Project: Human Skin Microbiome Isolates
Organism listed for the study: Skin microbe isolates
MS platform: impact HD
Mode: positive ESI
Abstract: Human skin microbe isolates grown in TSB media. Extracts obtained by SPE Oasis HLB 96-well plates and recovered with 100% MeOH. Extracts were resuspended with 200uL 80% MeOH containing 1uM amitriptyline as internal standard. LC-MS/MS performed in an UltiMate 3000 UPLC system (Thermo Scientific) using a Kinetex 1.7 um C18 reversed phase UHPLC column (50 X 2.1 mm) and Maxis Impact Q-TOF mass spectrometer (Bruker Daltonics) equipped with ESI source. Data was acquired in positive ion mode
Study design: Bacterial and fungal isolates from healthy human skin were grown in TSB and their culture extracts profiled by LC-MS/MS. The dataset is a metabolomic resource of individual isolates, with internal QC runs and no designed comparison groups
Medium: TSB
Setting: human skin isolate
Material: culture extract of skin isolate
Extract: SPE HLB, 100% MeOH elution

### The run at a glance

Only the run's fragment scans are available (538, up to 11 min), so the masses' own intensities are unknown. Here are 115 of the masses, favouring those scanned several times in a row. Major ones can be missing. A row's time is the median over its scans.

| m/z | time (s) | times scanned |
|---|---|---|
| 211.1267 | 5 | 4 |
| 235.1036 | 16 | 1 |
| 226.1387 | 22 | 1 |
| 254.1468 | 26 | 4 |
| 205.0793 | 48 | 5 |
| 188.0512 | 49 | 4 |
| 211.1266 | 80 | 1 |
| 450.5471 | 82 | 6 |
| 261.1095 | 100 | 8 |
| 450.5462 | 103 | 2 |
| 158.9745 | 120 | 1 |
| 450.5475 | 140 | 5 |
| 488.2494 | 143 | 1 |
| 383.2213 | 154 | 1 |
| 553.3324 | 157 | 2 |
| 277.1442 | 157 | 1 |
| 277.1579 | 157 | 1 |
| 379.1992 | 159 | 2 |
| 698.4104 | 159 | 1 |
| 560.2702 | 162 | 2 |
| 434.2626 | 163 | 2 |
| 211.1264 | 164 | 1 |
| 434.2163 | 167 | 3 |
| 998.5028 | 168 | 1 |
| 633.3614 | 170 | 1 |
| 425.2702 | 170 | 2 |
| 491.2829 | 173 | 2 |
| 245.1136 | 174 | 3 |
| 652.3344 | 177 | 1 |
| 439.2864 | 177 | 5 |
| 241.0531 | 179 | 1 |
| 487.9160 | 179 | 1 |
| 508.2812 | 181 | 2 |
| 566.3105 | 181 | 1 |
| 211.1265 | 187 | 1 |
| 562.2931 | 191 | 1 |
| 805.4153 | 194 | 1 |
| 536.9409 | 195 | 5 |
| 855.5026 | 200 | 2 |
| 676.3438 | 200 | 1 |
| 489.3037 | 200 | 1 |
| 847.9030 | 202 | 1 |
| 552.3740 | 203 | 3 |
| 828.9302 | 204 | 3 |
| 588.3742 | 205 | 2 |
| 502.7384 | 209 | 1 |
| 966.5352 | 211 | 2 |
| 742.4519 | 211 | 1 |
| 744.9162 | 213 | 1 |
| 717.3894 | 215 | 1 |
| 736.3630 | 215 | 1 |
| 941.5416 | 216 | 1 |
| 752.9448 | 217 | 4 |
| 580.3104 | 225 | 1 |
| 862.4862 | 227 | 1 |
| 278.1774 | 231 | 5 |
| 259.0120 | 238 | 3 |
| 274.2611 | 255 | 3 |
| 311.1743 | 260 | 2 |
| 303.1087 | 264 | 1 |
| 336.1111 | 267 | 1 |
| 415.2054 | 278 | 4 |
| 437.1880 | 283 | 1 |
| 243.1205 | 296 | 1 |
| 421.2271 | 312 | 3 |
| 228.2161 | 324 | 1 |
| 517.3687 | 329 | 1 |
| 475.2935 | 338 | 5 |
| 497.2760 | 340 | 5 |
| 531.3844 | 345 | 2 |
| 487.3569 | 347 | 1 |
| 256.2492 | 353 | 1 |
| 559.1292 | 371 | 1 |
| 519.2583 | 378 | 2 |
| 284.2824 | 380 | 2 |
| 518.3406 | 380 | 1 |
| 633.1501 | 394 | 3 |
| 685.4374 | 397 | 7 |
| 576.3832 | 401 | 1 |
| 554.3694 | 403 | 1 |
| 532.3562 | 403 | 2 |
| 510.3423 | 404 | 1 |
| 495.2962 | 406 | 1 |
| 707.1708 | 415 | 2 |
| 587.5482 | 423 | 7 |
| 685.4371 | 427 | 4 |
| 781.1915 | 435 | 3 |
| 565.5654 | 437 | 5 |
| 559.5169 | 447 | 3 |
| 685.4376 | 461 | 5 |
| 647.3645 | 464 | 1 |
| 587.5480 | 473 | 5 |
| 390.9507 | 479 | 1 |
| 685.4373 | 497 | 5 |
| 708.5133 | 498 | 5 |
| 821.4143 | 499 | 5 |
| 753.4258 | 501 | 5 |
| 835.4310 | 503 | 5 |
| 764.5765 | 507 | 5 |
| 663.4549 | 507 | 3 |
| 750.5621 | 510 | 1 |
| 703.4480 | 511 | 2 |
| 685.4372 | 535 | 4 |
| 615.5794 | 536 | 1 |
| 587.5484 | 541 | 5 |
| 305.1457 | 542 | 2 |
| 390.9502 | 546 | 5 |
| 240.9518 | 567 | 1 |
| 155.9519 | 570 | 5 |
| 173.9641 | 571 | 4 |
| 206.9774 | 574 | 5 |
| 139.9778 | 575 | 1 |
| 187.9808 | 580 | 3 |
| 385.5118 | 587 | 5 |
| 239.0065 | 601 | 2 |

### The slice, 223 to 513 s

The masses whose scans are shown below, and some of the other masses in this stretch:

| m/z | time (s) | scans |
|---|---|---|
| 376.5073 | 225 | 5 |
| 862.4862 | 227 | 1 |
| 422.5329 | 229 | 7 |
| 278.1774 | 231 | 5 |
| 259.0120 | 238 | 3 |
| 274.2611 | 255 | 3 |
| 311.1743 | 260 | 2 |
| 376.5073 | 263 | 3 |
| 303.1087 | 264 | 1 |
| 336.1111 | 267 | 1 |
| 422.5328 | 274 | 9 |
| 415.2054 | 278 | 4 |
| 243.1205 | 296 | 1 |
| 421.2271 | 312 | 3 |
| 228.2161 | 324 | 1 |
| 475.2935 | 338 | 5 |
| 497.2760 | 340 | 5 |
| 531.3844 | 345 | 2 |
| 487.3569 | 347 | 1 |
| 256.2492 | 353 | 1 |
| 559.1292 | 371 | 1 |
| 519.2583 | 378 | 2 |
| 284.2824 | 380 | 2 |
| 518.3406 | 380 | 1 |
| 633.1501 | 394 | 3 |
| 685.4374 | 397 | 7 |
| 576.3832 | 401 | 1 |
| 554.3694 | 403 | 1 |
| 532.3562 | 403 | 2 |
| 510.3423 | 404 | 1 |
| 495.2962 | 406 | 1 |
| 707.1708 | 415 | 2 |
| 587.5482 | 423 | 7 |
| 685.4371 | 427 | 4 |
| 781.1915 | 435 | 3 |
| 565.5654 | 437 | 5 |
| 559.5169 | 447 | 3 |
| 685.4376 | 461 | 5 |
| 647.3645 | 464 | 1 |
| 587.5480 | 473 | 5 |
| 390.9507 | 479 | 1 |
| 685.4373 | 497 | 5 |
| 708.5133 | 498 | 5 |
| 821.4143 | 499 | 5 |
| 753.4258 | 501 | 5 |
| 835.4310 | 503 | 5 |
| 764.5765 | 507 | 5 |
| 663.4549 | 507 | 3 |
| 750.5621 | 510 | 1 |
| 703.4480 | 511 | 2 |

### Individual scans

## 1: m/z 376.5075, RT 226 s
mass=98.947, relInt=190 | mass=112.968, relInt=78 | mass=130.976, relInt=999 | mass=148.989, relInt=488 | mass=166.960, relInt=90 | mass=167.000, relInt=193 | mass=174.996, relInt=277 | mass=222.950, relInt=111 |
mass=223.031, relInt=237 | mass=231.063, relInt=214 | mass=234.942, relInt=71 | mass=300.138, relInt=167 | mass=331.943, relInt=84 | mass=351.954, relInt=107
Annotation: Reads as inorganic or metal-containing ion. This scan alone may not settle the call. Estimated probability 0.78.

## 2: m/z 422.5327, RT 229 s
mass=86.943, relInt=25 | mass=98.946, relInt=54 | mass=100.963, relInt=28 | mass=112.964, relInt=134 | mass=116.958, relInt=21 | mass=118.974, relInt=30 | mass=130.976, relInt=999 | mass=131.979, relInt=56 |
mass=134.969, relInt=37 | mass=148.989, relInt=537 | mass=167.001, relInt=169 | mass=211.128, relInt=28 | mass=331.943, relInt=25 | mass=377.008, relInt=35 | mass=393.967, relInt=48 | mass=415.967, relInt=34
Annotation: Reads as inorganic or metal-containing ion. Estimated probability 0.80.

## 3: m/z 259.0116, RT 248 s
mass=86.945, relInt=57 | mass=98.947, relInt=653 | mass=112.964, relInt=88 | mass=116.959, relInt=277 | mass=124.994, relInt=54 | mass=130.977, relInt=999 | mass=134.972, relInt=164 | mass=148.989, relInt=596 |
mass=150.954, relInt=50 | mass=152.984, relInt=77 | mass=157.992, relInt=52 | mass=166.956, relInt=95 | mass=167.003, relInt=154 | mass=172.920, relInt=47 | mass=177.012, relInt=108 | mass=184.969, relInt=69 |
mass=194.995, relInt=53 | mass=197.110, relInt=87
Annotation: Reads as inorganic or metal-containing ion. Estimated probability 0.80.

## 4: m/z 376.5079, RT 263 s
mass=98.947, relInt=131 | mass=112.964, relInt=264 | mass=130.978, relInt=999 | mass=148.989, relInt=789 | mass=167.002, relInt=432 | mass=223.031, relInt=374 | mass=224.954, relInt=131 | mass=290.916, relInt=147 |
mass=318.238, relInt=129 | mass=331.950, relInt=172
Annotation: Reads as inorganic or metal-containing ion. This scan alone may not settle the call. Estimated probability 0.78.

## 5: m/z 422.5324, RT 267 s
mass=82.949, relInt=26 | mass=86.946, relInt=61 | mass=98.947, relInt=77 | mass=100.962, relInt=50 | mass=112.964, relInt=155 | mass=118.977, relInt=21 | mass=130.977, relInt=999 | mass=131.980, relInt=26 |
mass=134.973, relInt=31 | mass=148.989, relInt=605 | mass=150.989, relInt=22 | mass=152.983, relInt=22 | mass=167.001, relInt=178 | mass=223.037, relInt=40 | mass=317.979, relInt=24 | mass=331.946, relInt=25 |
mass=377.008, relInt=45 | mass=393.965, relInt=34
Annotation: Reads as inorganic or metal-containing ion. Estimated probability 0.80.

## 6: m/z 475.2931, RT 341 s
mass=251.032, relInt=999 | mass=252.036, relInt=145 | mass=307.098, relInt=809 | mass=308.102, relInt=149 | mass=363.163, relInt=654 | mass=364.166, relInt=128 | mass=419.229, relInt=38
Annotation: Tentative composition C26H35N8O+. This ion alone may not settle the call. Some main peaks are unassigned, so the spectrum may be mixed.

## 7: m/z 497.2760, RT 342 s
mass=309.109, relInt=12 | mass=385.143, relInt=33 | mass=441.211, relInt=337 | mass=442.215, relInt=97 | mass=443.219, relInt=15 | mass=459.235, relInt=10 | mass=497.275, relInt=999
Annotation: Tentative composition C26H34N8NaO+. This scan alone may not settle the call.

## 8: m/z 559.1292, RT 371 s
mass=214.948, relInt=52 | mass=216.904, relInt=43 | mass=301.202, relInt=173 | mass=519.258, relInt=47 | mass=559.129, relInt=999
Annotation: Tentative composition C26H25ClN6NaO3S+. This scan alone may not settle the call.

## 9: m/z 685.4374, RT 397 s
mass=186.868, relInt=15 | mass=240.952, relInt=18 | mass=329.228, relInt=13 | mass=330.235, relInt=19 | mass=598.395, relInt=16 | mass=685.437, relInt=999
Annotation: Tentative composition C42H63NaO4P+. This scan alone may not settle the call.

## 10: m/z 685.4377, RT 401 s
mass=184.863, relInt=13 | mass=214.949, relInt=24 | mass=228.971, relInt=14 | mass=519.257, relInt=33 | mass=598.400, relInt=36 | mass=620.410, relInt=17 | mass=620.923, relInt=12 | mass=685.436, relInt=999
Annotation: Tentative composition C42H63NaO4P+. This scan alone may not settle the call.

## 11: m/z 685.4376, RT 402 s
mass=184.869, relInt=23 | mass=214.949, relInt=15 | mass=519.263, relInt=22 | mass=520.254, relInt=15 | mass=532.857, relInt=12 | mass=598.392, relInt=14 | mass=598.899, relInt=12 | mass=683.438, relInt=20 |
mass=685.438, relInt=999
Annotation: Tentative composition C42H63NaO4P+. This scan alone may not settle the call.

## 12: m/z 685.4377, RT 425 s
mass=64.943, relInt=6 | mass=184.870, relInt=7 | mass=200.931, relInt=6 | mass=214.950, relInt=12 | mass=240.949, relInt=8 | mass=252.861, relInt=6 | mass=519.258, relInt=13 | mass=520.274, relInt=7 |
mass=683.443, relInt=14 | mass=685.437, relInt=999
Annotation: Ion formula C42H63NaO4P+; adduct and structure open. This ion alone may not settle the call.

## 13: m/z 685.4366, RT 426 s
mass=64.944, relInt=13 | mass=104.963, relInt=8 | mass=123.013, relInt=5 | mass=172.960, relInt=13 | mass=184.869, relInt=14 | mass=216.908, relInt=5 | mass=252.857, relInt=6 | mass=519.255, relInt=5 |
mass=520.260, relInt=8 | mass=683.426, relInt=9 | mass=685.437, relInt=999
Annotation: Tentative composition C37H67O7P2+. This scan alone may not settle the call.

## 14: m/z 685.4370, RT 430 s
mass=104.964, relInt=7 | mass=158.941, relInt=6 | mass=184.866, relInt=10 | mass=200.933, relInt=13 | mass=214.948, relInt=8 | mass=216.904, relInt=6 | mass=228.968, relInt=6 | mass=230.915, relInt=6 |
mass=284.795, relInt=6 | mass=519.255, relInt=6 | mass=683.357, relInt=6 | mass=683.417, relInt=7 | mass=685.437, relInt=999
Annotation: Tentative composition C37H67O7P2+. This scan alone may not settle the call.

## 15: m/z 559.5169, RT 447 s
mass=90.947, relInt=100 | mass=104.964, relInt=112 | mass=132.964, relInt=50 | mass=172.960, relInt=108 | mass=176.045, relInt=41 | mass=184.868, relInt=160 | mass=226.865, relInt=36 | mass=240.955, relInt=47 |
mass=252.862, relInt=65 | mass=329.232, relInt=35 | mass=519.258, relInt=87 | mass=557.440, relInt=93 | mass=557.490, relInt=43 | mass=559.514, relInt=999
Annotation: Reads as inorganic or metal-containing ion. Estimated probability 0.80.

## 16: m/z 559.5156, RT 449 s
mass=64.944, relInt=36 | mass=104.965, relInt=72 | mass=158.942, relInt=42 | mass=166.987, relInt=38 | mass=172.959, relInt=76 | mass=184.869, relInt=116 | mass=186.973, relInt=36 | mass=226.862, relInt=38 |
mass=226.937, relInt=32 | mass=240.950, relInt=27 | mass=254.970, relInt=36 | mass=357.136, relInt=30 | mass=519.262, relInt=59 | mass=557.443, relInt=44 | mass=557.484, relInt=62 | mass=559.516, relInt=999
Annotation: Reads as inorganic or metal-containing ion. Estimated probability 0.80.

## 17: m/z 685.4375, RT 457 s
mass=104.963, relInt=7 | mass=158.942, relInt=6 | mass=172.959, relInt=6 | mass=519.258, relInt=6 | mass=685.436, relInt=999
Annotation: Ion formula C42H63NaO4P+; adduct and structure open. This ion alone may not settle the call.

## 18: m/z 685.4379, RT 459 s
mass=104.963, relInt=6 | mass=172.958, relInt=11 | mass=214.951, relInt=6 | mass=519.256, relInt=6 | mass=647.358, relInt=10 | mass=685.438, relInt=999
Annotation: Ion formula C42H63NaO4P+; adduct and structure open. This ion alone may not settle the call.

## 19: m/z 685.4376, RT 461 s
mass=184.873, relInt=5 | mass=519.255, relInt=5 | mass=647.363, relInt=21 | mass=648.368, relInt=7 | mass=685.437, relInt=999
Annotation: Tentative composition C42H63NaO4P+. This ion alone may not settle the call.

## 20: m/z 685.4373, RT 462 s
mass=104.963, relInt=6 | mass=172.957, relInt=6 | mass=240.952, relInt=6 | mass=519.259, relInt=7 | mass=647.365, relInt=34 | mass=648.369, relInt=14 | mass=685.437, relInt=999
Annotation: Tentative composition C42H63NaO4P+. This ion alone may not settle the call.

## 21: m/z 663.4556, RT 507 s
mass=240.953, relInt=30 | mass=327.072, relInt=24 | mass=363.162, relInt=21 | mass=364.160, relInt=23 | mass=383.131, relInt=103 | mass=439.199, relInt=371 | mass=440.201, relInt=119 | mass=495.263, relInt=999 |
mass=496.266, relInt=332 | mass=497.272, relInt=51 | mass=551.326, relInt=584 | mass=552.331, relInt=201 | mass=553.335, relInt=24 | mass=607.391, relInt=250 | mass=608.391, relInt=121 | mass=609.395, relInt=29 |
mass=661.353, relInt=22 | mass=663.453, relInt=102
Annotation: Ion formula C42H64O4P+; adduct and structure open. This scan alone may not settle the call.

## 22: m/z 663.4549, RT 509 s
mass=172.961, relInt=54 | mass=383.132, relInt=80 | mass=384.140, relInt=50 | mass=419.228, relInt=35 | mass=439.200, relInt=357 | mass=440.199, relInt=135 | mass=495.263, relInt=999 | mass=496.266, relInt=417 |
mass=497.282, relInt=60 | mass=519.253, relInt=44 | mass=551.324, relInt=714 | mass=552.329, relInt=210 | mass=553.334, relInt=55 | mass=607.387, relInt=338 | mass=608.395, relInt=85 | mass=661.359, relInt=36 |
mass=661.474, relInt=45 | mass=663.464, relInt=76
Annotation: Ion formula C42H64O4P+; adduct and structure open. This scan alone may not settle the call.

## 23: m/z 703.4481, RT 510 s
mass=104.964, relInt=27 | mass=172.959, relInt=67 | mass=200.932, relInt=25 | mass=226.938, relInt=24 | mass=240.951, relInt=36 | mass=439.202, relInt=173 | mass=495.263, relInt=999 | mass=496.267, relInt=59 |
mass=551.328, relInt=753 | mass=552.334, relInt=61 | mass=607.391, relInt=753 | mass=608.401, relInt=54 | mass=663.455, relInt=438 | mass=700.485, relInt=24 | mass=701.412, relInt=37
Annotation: Assigned product ions: 663.455 C42H64O4P+, 607.391 C38H56O4P+, 495.263 C28H41NaO4P+. Tentative composition C42H65NaO5P+. Estimated probability 0.87.

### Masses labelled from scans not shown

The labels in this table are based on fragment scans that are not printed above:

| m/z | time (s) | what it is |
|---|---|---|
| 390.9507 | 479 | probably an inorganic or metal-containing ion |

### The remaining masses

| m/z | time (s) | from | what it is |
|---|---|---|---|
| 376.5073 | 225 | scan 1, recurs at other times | probably an inorganic or metal-containing ion (perhaps background, or a peak's tail) |
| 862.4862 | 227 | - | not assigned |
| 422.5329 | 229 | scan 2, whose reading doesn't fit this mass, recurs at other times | not assigned (perhaps background, or a peak's tail) |
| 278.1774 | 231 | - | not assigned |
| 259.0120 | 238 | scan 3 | probably an inorganic or metal-containing ion |
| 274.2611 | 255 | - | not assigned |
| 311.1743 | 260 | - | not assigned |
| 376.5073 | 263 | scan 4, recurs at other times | probably an inorganic or metal-containing ion (perhaps background, or a peak's tail) |
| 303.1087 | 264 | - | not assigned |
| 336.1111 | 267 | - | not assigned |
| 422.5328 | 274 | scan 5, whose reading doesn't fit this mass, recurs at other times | not assigned (perhaps background, or a peak's tail) |
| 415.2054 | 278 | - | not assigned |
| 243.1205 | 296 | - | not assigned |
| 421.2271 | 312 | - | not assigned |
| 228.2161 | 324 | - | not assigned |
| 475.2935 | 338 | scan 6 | tentatively C26H35N8O+ (the spectrum may be mixed) |
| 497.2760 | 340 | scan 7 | tentatively C26H34N8NaO+ |
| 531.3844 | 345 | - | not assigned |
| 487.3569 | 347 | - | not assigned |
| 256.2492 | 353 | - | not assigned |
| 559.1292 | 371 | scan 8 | tentatively C26H25ClN6NaO3S+ |
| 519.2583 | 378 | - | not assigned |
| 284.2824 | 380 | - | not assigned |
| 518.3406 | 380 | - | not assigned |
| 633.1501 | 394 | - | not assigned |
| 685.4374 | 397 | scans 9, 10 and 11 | tentatively C42H63NaO4P+ |
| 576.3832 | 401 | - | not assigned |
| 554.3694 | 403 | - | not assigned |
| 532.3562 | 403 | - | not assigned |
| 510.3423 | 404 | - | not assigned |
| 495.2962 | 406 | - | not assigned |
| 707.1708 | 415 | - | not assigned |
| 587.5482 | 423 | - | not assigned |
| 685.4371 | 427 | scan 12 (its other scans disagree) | probably C42H63NaO4P+ |
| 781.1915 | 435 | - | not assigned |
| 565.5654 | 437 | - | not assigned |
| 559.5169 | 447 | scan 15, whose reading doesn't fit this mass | not assigned |
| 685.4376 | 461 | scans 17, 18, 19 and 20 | probably C42H63NaO4P+ |
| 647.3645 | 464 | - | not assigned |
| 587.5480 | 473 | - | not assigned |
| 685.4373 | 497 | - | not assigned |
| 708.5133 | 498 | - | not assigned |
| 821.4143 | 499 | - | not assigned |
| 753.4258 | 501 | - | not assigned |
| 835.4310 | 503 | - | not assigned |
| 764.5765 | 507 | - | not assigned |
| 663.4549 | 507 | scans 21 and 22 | probably C42H64O4P+ |
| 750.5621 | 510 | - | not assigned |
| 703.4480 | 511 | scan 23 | tentatively C42H65NaO5P+ |